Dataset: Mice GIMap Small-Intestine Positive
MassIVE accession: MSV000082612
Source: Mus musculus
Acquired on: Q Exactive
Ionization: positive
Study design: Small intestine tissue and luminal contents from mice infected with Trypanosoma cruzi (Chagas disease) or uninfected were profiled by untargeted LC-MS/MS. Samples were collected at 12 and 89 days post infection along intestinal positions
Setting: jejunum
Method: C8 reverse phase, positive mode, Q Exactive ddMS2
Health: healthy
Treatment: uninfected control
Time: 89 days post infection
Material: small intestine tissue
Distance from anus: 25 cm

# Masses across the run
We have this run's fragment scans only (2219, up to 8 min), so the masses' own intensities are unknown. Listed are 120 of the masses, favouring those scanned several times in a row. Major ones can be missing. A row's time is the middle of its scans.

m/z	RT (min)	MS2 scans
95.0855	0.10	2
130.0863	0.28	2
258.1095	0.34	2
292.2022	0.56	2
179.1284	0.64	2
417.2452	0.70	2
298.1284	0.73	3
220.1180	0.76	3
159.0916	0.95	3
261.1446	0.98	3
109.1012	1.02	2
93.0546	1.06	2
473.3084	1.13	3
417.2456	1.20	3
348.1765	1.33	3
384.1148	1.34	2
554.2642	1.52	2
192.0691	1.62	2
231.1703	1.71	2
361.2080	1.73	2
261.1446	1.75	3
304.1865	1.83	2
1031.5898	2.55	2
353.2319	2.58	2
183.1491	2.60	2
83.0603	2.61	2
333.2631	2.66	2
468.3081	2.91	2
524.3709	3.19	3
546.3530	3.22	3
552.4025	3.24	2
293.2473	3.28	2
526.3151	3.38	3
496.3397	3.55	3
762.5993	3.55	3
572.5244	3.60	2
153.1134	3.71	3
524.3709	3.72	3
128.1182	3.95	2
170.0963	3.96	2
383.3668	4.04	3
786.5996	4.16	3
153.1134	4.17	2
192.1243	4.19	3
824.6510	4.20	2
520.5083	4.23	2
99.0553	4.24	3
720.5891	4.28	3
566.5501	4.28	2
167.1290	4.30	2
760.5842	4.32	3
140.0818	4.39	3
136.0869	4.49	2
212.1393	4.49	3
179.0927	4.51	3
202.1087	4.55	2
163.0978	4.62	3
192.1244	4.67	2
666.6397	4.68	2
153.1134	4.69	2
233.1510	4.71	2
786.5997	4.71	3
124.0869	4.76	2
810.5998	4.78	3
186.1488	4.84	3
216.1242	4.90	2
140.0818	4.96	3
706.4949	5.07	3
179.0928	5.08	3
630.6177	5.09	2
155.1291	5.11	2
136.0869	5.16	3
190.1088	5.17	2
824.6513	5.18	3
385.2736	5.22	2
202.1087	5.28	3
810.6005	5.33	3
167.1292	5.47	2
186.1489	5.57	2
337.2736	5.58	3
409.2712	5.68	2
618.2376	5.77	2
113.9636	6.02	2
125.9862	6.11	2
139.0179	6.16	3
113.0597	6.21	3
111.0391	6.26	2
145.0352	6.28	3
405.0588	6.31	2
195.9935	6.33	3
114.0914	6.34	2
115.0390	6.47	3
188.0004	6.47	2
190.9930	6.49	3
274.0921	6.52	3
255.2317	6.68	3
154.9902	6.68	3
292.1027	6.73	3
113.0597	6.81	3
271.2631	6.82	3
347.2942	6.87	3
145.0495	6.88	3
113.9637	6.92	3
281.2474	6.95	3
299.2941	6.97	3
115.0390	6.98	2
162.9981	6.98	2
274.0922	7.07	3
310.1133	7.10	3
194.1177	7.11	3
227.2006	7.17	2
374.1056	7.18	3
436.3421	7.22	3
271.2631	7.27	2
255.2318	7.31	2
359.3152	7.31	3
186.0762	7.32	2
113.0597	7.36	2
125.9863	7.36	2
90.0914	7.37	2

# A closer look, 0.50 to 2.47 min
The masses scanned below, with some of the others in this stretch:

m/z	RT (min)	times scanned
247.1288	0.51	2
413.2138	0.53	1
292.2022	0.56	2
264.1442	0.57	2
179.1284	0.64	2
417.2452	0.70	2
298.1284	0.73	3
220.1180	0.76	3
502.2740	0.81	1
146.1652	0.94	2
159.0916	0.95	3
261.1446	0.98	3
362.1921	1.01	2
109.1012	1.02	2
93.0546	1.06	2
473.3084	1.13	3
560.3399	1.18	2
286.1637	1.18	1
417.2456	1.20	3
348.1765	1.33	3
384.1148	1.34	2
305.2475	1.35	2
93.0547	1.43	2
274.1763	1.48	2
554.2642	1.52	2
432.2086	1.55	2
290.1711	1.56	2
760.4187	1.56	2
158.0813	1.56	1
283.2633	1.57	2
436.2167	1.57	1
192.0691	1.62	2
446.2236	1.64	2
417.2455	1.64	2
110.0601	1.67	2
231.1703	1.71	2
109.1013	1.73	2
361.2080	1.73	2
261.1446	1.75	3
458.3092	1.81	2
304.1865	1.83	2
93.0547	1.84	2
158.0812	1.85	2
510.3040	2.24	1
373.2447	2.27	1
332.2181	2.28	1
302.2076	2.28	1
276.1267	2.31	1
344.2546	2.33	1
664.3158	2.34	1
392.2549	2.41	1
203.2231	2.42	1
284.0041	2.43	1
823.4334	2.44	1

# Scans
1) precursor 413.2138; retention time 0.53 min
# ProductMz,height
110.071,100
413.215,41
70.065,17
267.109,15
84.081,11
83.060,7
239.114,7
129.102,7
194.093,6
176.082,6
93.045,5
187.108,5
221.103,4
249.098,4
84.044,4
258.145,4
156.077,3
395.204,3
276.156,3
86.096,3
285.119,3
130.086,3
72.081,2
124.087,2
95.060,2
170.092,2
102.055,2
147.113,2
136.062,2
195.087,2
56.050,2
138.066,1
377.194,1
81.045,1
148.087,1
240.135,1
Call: Tentatively NCCCCC(NC(=O)C(N)Cc1cnc[nH]1)C(=O)NC(CCC(=O)O)C(=O)O or a related isomer (C17H28N6O6, [M+H]+).
Peak assignments: 70.065: C4H8N+ | 83.060: C4H7N2+ | 84.081: C5H10N+ | 93.045: C5H5N2+ | 110.071: C5H8N3+ | 129.102: C6H13N2O+ | 176.082: C9H10N3O+ | 187.108: C8H15N2O3+ | 194.093: C9H12N3O2+ | 221.103: C10H13N4O2+ | 239.114: C10H15N4O3+ | 249.098: C11H13N4O3+ | 267.109: C11H15N4O4+ | 413.215: C17H29N6O6+ precursor

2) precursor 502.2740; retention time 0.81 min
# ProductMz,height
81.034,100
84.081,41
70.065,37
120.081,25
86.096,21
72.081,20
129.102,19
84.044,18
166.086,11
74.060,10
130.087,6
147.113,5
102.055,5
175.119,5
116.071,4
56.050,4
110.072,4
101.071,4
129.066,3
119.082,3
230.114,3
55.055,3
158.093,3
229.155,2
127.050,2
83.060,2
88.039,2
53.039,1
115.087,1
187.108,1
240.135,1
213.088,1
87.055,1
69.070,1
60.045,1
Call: Small ions: 130.087 C6H12NO2+, 129.102 C6H13N2O+, 120.081 C8H10N+, 86.096 C5H12N+, 84.081 C5H10N+, 84.044 C4H6NO+, 81.034 C5H5O+, 74.060 C3H8NO+, 72.081 C4H10N+, 70.065 C4H8N+.

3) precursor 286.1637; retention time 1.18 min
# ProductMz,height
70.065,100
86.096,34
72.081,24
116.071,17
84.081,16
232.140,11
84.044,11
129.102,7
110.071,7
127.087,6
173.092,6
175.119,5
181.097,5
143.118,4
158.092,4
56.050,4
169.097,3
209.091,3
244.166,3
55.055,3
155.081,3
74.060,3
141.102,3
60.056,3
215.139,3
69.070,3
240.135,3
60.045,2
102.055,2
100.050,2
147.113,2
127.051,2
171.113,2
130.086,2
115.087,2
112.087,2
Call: Tentative composition C14H24NO5+. Another ion of the same compound would help confirm this.
Peak assignments: 70.065: C4H8N+ | 72.081: C4H10N+ | 84.044: C4H6NO+ | 84.081: C5H10N+ | 86.096: C5H12N+ | 116.071: C5H10NO2+

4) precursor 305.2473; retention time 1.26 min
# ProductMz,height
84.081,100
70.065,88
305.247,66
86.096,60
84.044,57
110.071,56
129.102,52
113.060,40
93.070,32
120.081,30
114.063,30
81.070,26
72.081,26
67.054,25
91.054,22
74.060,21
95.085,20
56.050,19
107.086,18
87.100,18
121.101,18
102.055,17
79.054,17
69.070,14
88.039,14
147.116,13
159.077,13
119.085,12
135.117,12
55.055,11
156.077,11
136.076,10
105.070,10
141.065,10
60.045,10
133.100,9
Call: Small ions: 135.117 C10H15+, 121.101 C9H13+, 119.085 C9H11+, 113.060 C6H9O2+, 107.086 C8H11+, 105.070 C8H9+, 102.055 C4H8NO2+, 95.085 C7H11+, 93.070 C7H9+, 91.054 C7H7+, 88.039 C3H6NO2+, 86.096 C5H12N+, 84.081 C5H10N+, 84.044 C4H6NO+, 81.070 C6H9+, 79.054 C6H7+, 74.060 C3H8NO+, 72.081 C4H10N+, 70.065 C4H8N+, 69.070 C5H9+, 67.054 C5H7+, 60.045 C2H6NO+, 56.050 C3H6N+, 55.055 C4H7+.

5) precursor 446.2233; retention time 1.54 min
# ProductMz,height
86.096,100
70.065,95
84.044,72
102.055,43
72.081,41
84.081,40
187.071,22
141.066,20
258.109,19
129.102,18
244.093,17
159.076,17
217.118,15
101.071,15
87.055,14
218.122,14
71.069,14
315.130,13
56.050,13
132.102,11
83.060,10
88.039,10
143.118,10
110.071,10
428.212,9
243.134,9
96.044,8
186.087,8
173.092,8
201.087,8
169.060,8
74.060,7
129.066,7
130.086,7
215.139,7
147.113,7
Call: Likely formula C18H31N5O8 ([M+H]+, ion C18H32N5O8+).
Peak assignments: 56.050: C3H6N+ | 70.065: C4H8N+ | 72.081: C4H10N+ | 74.060: C3H8NO+ | 83.060: C4H7N2+ | 84.044: C4H6NO+ | 84.081: C5H10N+ | 86.096: C5H12N+ | 87.055: C3H7N2O+ | 88.039: C3H6NO2+ | 96.044: C5H6NO+ | 101.071: C4H9N2O+ | 102.055: C4H8NO2+ | 110.071: C5H8N3+ | 129.066: C5H9N2O2+ | 129.102: C6H13N2O+ | 130.086: C6H12NO2+ | 132.102: C6H14NO2+ | 141.066: C6H9N2O2+ | 143.118: C7H15N2O+ | 147.113: C6H15N2O2+ | 159.076: C6H11N2O3+ | 169.060: C7H9N2O3+ | 173.092: C7H13N2O3+ | 186.087: C7H12N3O3+ | 187.071: C7H11N2O4+ | 201.087: C8H13N2O4+ | 215.139: C10H19N2O3+ | 217.118: C9H17N2O4+ | 243.134: C11H19N2O4+ | 244.093: C9H14N3O5+ | 258.109: C10H16N3O5+ | 315.130: C12H19N4O6+

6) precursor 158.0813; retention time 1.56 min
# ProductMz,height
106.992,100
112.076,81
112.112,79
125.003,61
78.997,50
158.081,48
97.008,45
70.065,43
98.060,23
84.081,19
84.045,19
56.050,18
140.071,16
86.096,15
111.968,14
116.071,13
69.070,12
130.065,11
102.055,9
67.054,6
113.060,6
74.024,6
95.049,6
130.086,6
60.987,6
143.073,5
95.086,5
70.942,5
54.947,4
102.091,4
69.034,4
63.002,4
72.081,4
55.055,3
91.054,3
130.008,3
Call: Composition C7H12NO3+; not identified further.

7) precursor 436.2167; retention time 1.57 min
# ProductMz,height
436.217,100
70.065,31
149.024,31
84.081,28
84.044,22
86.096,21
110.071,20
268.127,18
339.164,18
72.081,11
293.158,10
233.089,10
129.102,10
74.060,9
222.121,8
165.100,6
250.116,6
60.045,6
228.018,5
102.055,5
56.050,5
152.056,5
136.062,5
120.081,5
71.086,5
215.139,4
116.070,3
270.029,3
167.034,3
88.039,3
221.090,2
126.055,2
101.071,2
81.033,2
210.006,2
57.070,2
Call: Likely formula C20H29N5O6 ([M+H]+, ion C20H30N5O6+). Class: Polypeptides. A better scan would help confirm this.
Peak assignments: 56.050: C3H6N+ | 57.070: C4H9+ | 60.045: C2H6NO+ | 70.065: C4H8N+ | 71.086: C5H11+ | 72.081: C4H10N+ | 74.060: C3H8NO+ | 81.033: C5H5O+ | 84.044: C4H6NO+ | 84.081: C5H10N+ | 86.096: C5H12N+ | 88.039: C3H6NO2+ | 101.071: C4H9N2O+ | 102.055: C4H8NO2+ | 110.071: C5H8N3+ | 116.070: C5H10NO2+ | 120.081: C8H10N+ | 126.055: C6H8NO2+ | 129.102: C6H13N2O+ | 136.062: C5H6N5+ | 149.024: C8H5O3+ | 167.034: C8H7O4+ | 215.139: C10H19N2O3+ | 233.089: C7H13N4O5+ | 436.217: C20H30N5O6+ precursor
Chance of each structure for C20H29N5O6 [M+H]+: CC(N)C(=O)NC(C)C(=O)NC(Cc1ccccc1)C(=O)NC(CCC(N)=O)C(=O)O (in silico), p=16% | none of these, p=84%

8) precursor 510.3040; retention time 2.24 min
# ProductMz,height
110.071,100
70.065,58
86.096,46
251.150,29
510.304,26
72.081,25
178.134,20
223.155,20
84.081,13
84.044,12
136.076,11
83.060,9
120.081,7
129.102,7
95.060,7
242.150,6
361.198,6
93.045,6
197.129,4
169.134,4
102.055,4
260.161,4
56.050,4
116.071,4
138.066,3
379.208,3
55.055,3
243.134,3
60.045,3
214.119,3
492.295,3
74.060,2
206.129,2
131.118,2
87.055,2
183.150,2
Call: Likely formula C23H39N7O6 ([M+H]+, ion C23H40N7O6+).
Peak assignments: 70.065: C4H8N+ | 72.081: C4H10N+ | 83.060: C4H7N2+ | 84.044: C4H6NO+ | 84.081: C5H10N+ | 86.096: C5H12N+ | 93.045: C5H5N2+ | 95.060: C5H7N2+ | 102.055: C4H8NO2+ | 110.071: C5H8N3+ | 120.081: C8H10N+ | 129.102: C6H13N2O+ | 136.076: C8H10NO+ | 169.134: C9H17N2O+ | 178.134: C10H16N3+ | 197.129: C10H17N2O2+ | 223.155: C11H19N4O+ | 242.150: C11H20N3O3+ | 251.150: C12H19N4O2+ | 361.198: C17H25N6O3+ | 510.304: C23H40N7O6+ precursor

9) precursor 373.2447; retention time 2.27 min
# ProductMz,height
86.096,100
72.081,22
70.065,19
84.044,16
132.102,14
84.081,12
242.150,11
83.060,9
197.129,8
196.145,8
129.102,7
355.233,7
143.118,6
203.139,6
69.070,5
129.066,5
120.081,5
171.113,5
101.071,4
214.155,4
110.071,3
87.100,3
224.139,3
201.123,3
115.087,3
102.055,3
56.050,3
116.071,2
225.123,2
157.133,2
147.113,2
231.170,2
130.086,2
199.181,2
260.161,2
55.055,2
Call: Likely formula C17H32N4O5 ([M+H]+, ion C17H33N4O5+).
Peak assignments: 69.070: C5H9+ | 70.065: C4H8N+ | 72.081: C4H10N+ | 83.060: C4H7N2+ | 84.044: C4H6NO+ | 84.081: C5H10N+ | 86.096: C5H12N+ | 120.081: C8H10N+ | 129.066: C5H9N2O2+ | 129.102: C6H13N2O+ | 132.102: C6H14NO2+ | 143.118: C7H15N2O+ | 171.113: C8H15N2O2+ | 196.145: C10H18N3O+ | 197.129: C10H17N2O2+ | 203.139: C9H19N2O3+ | 242.150: C11H20N3O3+ | 355.233: C17H31N4O4+
Chance of each structure for C17H32N4O5 [M+H]+: Gln-Ile-Leu, CCC(C)C(NC(=O)C(N)CCC(N)=O)C(=O)NC(CC(C)C)C(=O)O, p=8% | Gln-Leu-Ile, CCC(C)C(NC(=O)C(CC(C)C)NC(=O)C(N)CCC(N)=O)C(=O)O, p=5% | Gln-Leu-Leu, CC(C)CC(NC(=O)C(CC(C)C)NC(=O)C(N)CCC(N)=O)C(=O)O, p=5% | none of these, p=82%

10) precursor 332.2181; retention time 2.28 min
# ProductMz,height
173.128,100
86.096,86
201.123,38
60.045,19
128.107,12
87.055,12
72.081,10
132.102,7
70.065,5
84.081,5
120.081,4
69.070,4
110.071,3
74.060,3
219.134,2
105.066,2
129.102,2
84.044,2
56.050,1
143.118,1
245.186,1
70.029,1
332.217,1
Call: Likely formula C15H29N3O5 ([M+H]+, ion C15H30N3O5+). Class: Carboxylic acids and derivatives.
Peak assignments: 60.045: C2H6NO+ | 70.065: C4H8N+ | 72.081: C4H10N+ | 84.081: C5H10N+ | 86.096: C5H12N+ | 87.055: C3H7N2O+ | 120.081: C8H10N+ | 128.107: C7H14NO+ | 132.102: C6H14NO2+ | 173.128: C8H17N2O2+ | 201.123: C9H17N2O3+ | 332.217: C15H30N3O5+ precursor
Chance of each structure for C15H29N3O5 [M+H]+: Ser-Ile-Ile, CCC(C)C(NC(=O)C(NC(=O)C(N)CO)C(C)CC)C(=O)O, p=16% | Ser-Ile-Leu, CCC(C)C(NC(=O)C(N)CO)C(=O)NC(CC(C)C)C(=O)O, p=10% | Ser-Leu-Leu, CC(C)CC(NC(=O)C(CC(C)C)NC(=O)C(N)CO)C(=O)O, p=4% | Ser-Leu-Ile, CCC(C)C(NC(=O)C(CC(C)C)NC(=O)C(N)CO)C(=O)O, p=4% | none of these, p=66%

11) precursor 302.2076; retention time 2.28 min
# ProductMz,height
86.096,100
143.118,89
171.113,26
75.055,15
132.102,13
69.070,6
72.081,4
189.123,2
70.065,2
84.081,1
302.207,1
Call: Likely formula C14H27N3O4 ([M+H]+, ion C14H28N3O4+).
Peak assignments: 69.070: C5H9+ | 75.055: C2H7N2O+ | 86.096: C5H12N+ | 132.102: C6H14NO2+ | 143.118: C7H15N2O+ | 171.113: C8H15N2O2+ | 302.207: C14H28N3O4+ precursor
Chance of each structure for C14H27N3O4 [M+H]+: Gly-Ile-Ile, CCC(C)C(NC(=O)C(NC(=O)CN)C(C)CC)C(=O)O, p=17% | Gly-Leu-Ile, CCC(C)C(NC(=O)C(CC(C)C)NC(=O)CN)C(=O)O, p=5% | Gly-Ile-Leu, CCC(C)C(NC(=O)CN)C(=O)NC(CC(C)C)C(=O)O, p=4% | none of these, p=74%

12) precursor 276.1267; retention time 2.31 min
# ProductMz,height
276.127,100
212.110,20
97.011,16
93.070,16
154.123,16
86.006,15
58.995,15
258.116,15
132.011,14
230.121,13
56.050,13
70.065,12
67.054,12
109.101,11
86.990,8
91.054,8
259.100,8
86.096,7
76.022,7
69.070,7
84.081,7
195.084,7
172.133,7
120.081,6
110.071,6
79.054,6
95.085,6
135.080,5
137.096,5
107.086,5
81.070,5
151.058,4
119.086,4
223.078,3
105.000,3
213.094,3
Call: [M+H]+ of C12H21NO4S; best candidate, uncertain: 2-(7-carboxyheptyl)-1,3-thiazolidine-4-carboxylic acid, O=C(O)CCCCCCCC1NC(C(=O)O)CS1.
Peak assignments: 56.050: C3H6N+ | 58.995: C2H3S+ | 67.054: C5H7+ | 69.070: C5H9+ | 70.065: C4H8N+ | 76.022: C2H6NS+ | 79.054: C6H7+ | 81.070: C6H9+ | 84.081: C5H10N+ | 86.006: C3H4NS+ | 86.096: C5H12N+ | 86.990: C3H3OS+ | 91.054: C7H7+ | 93.070: C7H9+ | 95.085: C7H11+ | 97.011: C5H5S+ | 105.000: C3H5O2S+ | 107.086: C8H11+ | 109.101: C8H13+ | 119.086: C9H11+ | 120.081: C8H10N+ | 132.011: C4H6NO2S+ | 135.080: C9H11O+ | 137.096: C9H13O+ | 151.058: C9H11S+ | 154.123: C9H16NO+ | 172.133: C9H18NO2+ | 195.084: C11H15OS+ | 212.110: C11H18NOS+ | 213.094: C11H17O2S+ | 223.078: C12H15O2S+ | 230.121: C11H20NO2S+ | 258.116: C12H20NO3S+ | 259.100: C12H19O4S+ | 276.127: C12H22NO4S+ precursor
Chance of each structure for C12H21NO4S [M+H]+: 2-(7-carboxyheptyl)-1,3-thiazolidine-4-carboxylic acid, O=C(O)CCCCCCCC1NC(C(=O)O)CS1, p=69% | none of these, p=31%

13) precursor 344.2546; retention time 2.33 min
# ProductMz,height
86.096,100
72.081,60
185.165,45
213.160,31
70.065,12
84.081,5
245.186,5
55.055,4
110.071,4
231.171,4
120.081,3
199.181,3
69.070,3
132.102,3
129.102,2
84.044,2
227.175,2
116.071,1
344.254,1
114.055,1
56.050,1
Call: Likely formula C17H33N3O4 ([M+H]+, ion C17H34N3O4+).
Peak assignments: 70.065: C4H8N+ | 72.081: C4H10N+ | 84.081: C5H10N+ | 86.096: C5H12N+ | 185.165: C10H21N2O+ | 213.160: C11H21N2O2+ | 245.186: C12H25N2O3+ | 344.254: C17H34N3O4+ precursor
Chance of each structure for C17H33N3O4 [M+H]+: Val-Ile-Ile, CCC(C)C(NC(=O)C(NC(=O)C(N)C(C)C)C(C)CC)C(=O)O, p=6% | Val-Ile-Leu, CCC(C)C(NC(=O)C(N)C(C)C)C(=O)NC(CC(C)C)C(=O)O, p=4% | Val-Leu-Ile, CCC(C)C(NC(=O)C(CC(C)C)NC(=O)C(N)C(C)C)C(=O)O, p=3% | none of these, p=87%

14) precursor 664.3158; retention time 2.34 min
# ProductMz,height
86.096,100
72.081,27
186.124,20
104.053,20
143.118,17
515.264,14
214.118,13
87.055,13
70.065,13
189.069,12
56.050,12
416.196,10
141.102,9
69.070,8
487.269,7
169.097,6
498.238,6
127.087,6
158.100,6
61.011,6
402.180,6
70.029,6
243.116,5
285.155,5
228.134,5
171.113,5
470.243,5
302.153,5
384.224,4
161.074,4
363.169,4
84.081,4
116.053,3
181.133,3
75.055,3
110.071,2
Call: Likely formula C27H49N7O8S2 ([M+H]+, ion C27H50N7O8S2+).
Peak assignments: 56.050: C3H6N+ | 61.011: C2H5S+ | 69.070: C5H9+ | 70.029: C3H4NO+ | 70.065: C4H8N+ | 72.081: C4H10N+ | 86.096: C5H12N+ | 87.055: C3H7N2O+ | 104.053: C4H10NS+ | 127.087: C6H11N2O+ | 141.102: C7H13N2O+ | 143.118: C7H15N2O+ | 158.100: C8H16NS+ | 169.097: C8H13N2O2+ | 171.113: C8H15N2O2+ | 186.124: C8H16N3O2+ | 214.118: C9H16N3O3+ | 228.134: C10H18N3O3+ | 243.116: C11H19N2O2S+ | 402.180: C16H28N5O5S+ | 416.196: C17H30N5O5S+ | 498.238: C22H36N5O6S+ | 515.264: C22H39N6O6S+
Chance of each structure for C27H49N7O8S2 [M+H]+: CCC(C)C(NC(=O)CNC(=O)C(N)CCSC)C(=O)NC(CC(N)=O)C(=O)NC(C(=O)NC(CCSC)C(=O)O)C(C)C (in silico), p=12% | none of these, p=88%

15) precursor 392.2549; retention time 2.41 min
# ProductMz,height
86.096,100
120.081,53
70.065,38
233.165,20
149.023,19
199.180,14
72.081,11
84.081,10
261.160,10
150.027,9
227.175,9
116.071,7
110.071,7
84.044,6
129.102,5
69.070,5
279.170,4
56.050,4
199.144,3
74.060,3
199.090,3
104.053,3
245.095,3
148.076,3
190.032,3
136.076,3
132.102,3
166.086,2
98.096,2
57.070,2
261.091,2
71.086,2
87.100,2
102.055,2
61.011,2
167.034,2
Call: Likely formula C21H33N3O4 ([M+H]+, ion C21H34N3O4+).
Peak assignments: 56.050: C3H6N+ | 69.070: C5H9+ | 70.065: C4H8N+ | 72.081: C4H10N+ | 84.044: C4H6NO+ | 84.081: C5H10N+ | 86.096: C5H12N+ | 110.071: C5H8N3+ | 116.071: C5H10NO2+ | 120.081: C8H10N+ | 129.102: C6H13N2O+ | 149.023: C8H5O3+ | 199.180: C11H23N2O+ | 227.175: C12H23N2O2+ | 233.165: C14H21N2O+ | 261.160: C15H21N2O2+ | 279.170: C15H23N2O3+
Chance of each structure for C21H33N3O4 [M+H]+: Ile-Phe-Ile, CCC(C)C(N)C(=O)NC(Cc1ccccc1)C(=O)NC(C(=O)O)C(C)CC, p=9% | Leu-Phe-Ile, CCC(C)C(NC(=O)C(Cc1ccccc1)NC(=O)C(N)CC(C)C)C(=O)O, p=7% | Leu-Phe-Leu, CC(C)CC(N)C(=O)NC(Cc1ccccc1)C(=O)NC(CC(C)C)C(=O)O, p=5% | Ile-Phe-Leu, CCC(C)C(N)C(=O)NC(Cc1ccccc1)C(=O)NC(CC(C)C)C(=O)O, p=3% | none of these, p=76%

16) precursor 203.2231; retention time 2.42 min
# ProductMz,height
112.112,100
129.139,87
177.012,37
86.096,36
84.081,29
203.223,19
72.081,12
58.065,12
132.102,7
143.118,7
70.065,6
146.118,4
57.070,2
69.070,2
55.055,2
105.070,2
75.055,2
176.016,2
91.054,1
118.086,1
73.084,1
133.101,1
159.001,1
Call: Composition C10H27N4+; not identified further. Class: Organonitrogen compounds.
Peak assignments: 58.065: C3H8N+ | 70.065: C4H8N+ | 72.081: C4H10N+ | 84.081: C5H10N+ | 86.096: C5H12N+ | 129.139: C7H17N2+ | 203.223: C10H27N4+ precursor

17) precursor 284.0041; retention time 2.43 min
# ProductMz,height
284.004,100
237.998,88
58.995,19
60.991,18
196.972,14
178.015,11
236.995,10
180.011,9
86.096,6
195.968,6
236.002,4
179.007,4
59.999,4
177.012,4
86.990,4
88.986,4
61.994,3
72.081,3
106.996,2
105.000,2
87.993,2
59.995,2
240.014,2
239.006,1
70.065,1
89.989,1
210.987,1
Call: Mass differences fit CH2O2 to 237.998.

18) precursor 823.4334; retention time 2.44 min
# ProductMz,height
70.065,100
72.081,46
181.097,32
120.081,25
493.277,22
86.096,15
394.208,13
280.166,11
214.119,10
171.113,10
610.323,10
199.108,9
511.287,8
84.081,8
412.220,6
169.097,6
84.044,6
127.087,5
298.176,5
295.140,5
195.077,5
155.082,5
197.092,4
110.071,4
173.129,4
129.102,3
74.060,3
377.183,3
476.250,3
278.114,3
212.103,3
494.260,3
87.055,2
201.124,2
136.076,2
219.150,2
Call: Likely formula C41H58N8O10 ([M+H]+, ion C41H59N8O10+).
Peak assignments: 70.065: C4H8N+ | 72.081: C4H10N+ | 84.044: C4H6NO+ | 84.081: C5H10N+ | 86.096: C5H12N+ | 120.081: C8H10N+ | 127.087: C6H11N2O+ | 155.082: C7H11N2O2+ | 169.097: C8H13N2O2+ | 171.113: C8H15N2O2+ | 181.097: C9H13N2O2+ | 195.077: C9H11N2O3+ | 197.092: C9H13N2O3+ | 199.108: C9H15N2O3+ | 214.119: C9H16N3O3+ | 280.166: C14H22N3O3+ | 295.140: C13H19N4O4+ | 298.176: C14H24N3O4+ | 412.220: C18H30N5O6+ | 511.287: C23H39N6O7+ | 610.323: C32H44N5O7+

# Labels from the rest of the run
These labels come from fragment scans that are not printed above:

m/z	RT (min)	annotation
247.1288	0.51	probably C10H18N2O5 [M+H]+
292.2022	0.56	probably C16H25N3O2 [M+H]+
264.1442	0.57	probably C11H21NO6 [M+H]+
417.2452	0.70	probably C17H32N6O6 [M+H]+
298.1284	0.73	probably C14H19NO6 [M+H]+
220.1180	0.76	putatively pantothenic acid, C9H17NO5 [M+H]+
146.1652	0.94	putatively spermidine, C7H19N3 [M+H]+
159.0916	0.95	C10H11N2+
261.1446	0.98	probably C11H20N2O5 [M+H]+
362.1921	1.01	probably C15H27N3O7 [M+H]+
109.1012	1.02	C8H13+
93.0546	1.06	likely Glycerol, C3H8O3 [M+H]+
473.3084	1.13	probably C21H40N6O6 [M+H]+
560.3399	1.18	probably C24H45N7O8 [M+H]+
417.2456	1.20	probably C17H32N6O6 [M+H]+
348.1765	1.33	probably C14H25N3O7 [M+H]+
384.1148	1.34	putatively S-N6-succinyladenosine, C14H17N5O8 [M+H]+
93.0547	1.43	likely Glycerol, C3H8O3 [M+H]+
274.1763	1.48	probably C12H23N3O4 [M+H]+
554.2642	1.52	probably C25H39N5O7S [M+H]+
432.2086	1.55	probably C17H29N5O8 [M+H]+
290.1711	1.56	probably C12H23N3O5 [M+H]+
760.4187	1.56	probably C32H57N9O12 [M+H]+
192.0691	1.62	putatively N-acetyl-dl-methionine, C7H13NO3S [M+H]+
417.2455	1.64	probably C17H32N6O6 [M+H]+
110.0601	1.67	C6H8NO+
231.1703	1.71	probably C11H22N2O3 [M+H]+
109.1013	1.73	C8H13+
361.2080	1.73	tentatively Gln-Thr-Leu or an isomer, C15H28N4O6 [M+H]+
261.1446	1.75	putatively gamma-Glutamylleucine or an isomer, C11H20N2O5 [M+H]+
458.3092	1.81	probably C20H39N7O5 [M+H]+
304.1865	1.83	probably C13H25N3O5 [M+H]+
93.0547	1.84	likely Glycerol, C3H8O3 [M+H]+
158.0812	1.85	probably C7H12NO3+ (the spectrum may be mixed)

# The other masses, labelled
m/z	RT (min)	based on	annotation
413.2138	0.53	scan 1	tentatively NCCCCC(NC(=O)C(N)Cc1cnc[nH]1)C(=O)NC(CCC(=O)O)C(=O)O or an isomer, C17H28N6O6 [M+H]+
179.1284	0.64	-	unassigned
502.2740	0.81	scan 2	unassigned
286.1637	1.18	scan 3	tentatively C14H24NO5+
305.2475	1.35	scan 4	unassigned
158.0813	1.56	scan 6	probably C7H12NO3+
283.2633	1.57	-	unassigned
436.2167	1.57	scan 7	probably C20H29N5O6 [M+H]+
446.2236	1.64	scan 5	probably C18H31N5O8 [M+H]+
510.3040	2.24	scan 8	probably C23H39N7O6 [M+H]+
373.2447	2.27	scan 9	probably C17H32N4O5 [M+H]+
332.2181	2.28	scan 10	probably C15H29N3O5 [M+H]+
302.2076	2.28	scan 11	probably C14H27N3O4 [M+H]+
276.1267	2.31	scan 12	tentatively 2-(7-carboxyheptyl)-1,3-thiazolidine-4-carboxylic acid, C12H21NO4S [M+H]+
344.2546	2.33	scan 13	probably C17H33N3O4 [M+H]+
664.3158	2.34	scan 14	probably C27H49N7O8S2 [M+H]+
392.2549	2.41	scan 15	probably C21H33N3O4 [M+H]+
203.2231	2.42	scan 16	C10H27N4+
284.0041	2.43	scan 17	unassigned
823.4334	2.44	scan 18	probably C41H58N8O10 [M+H]+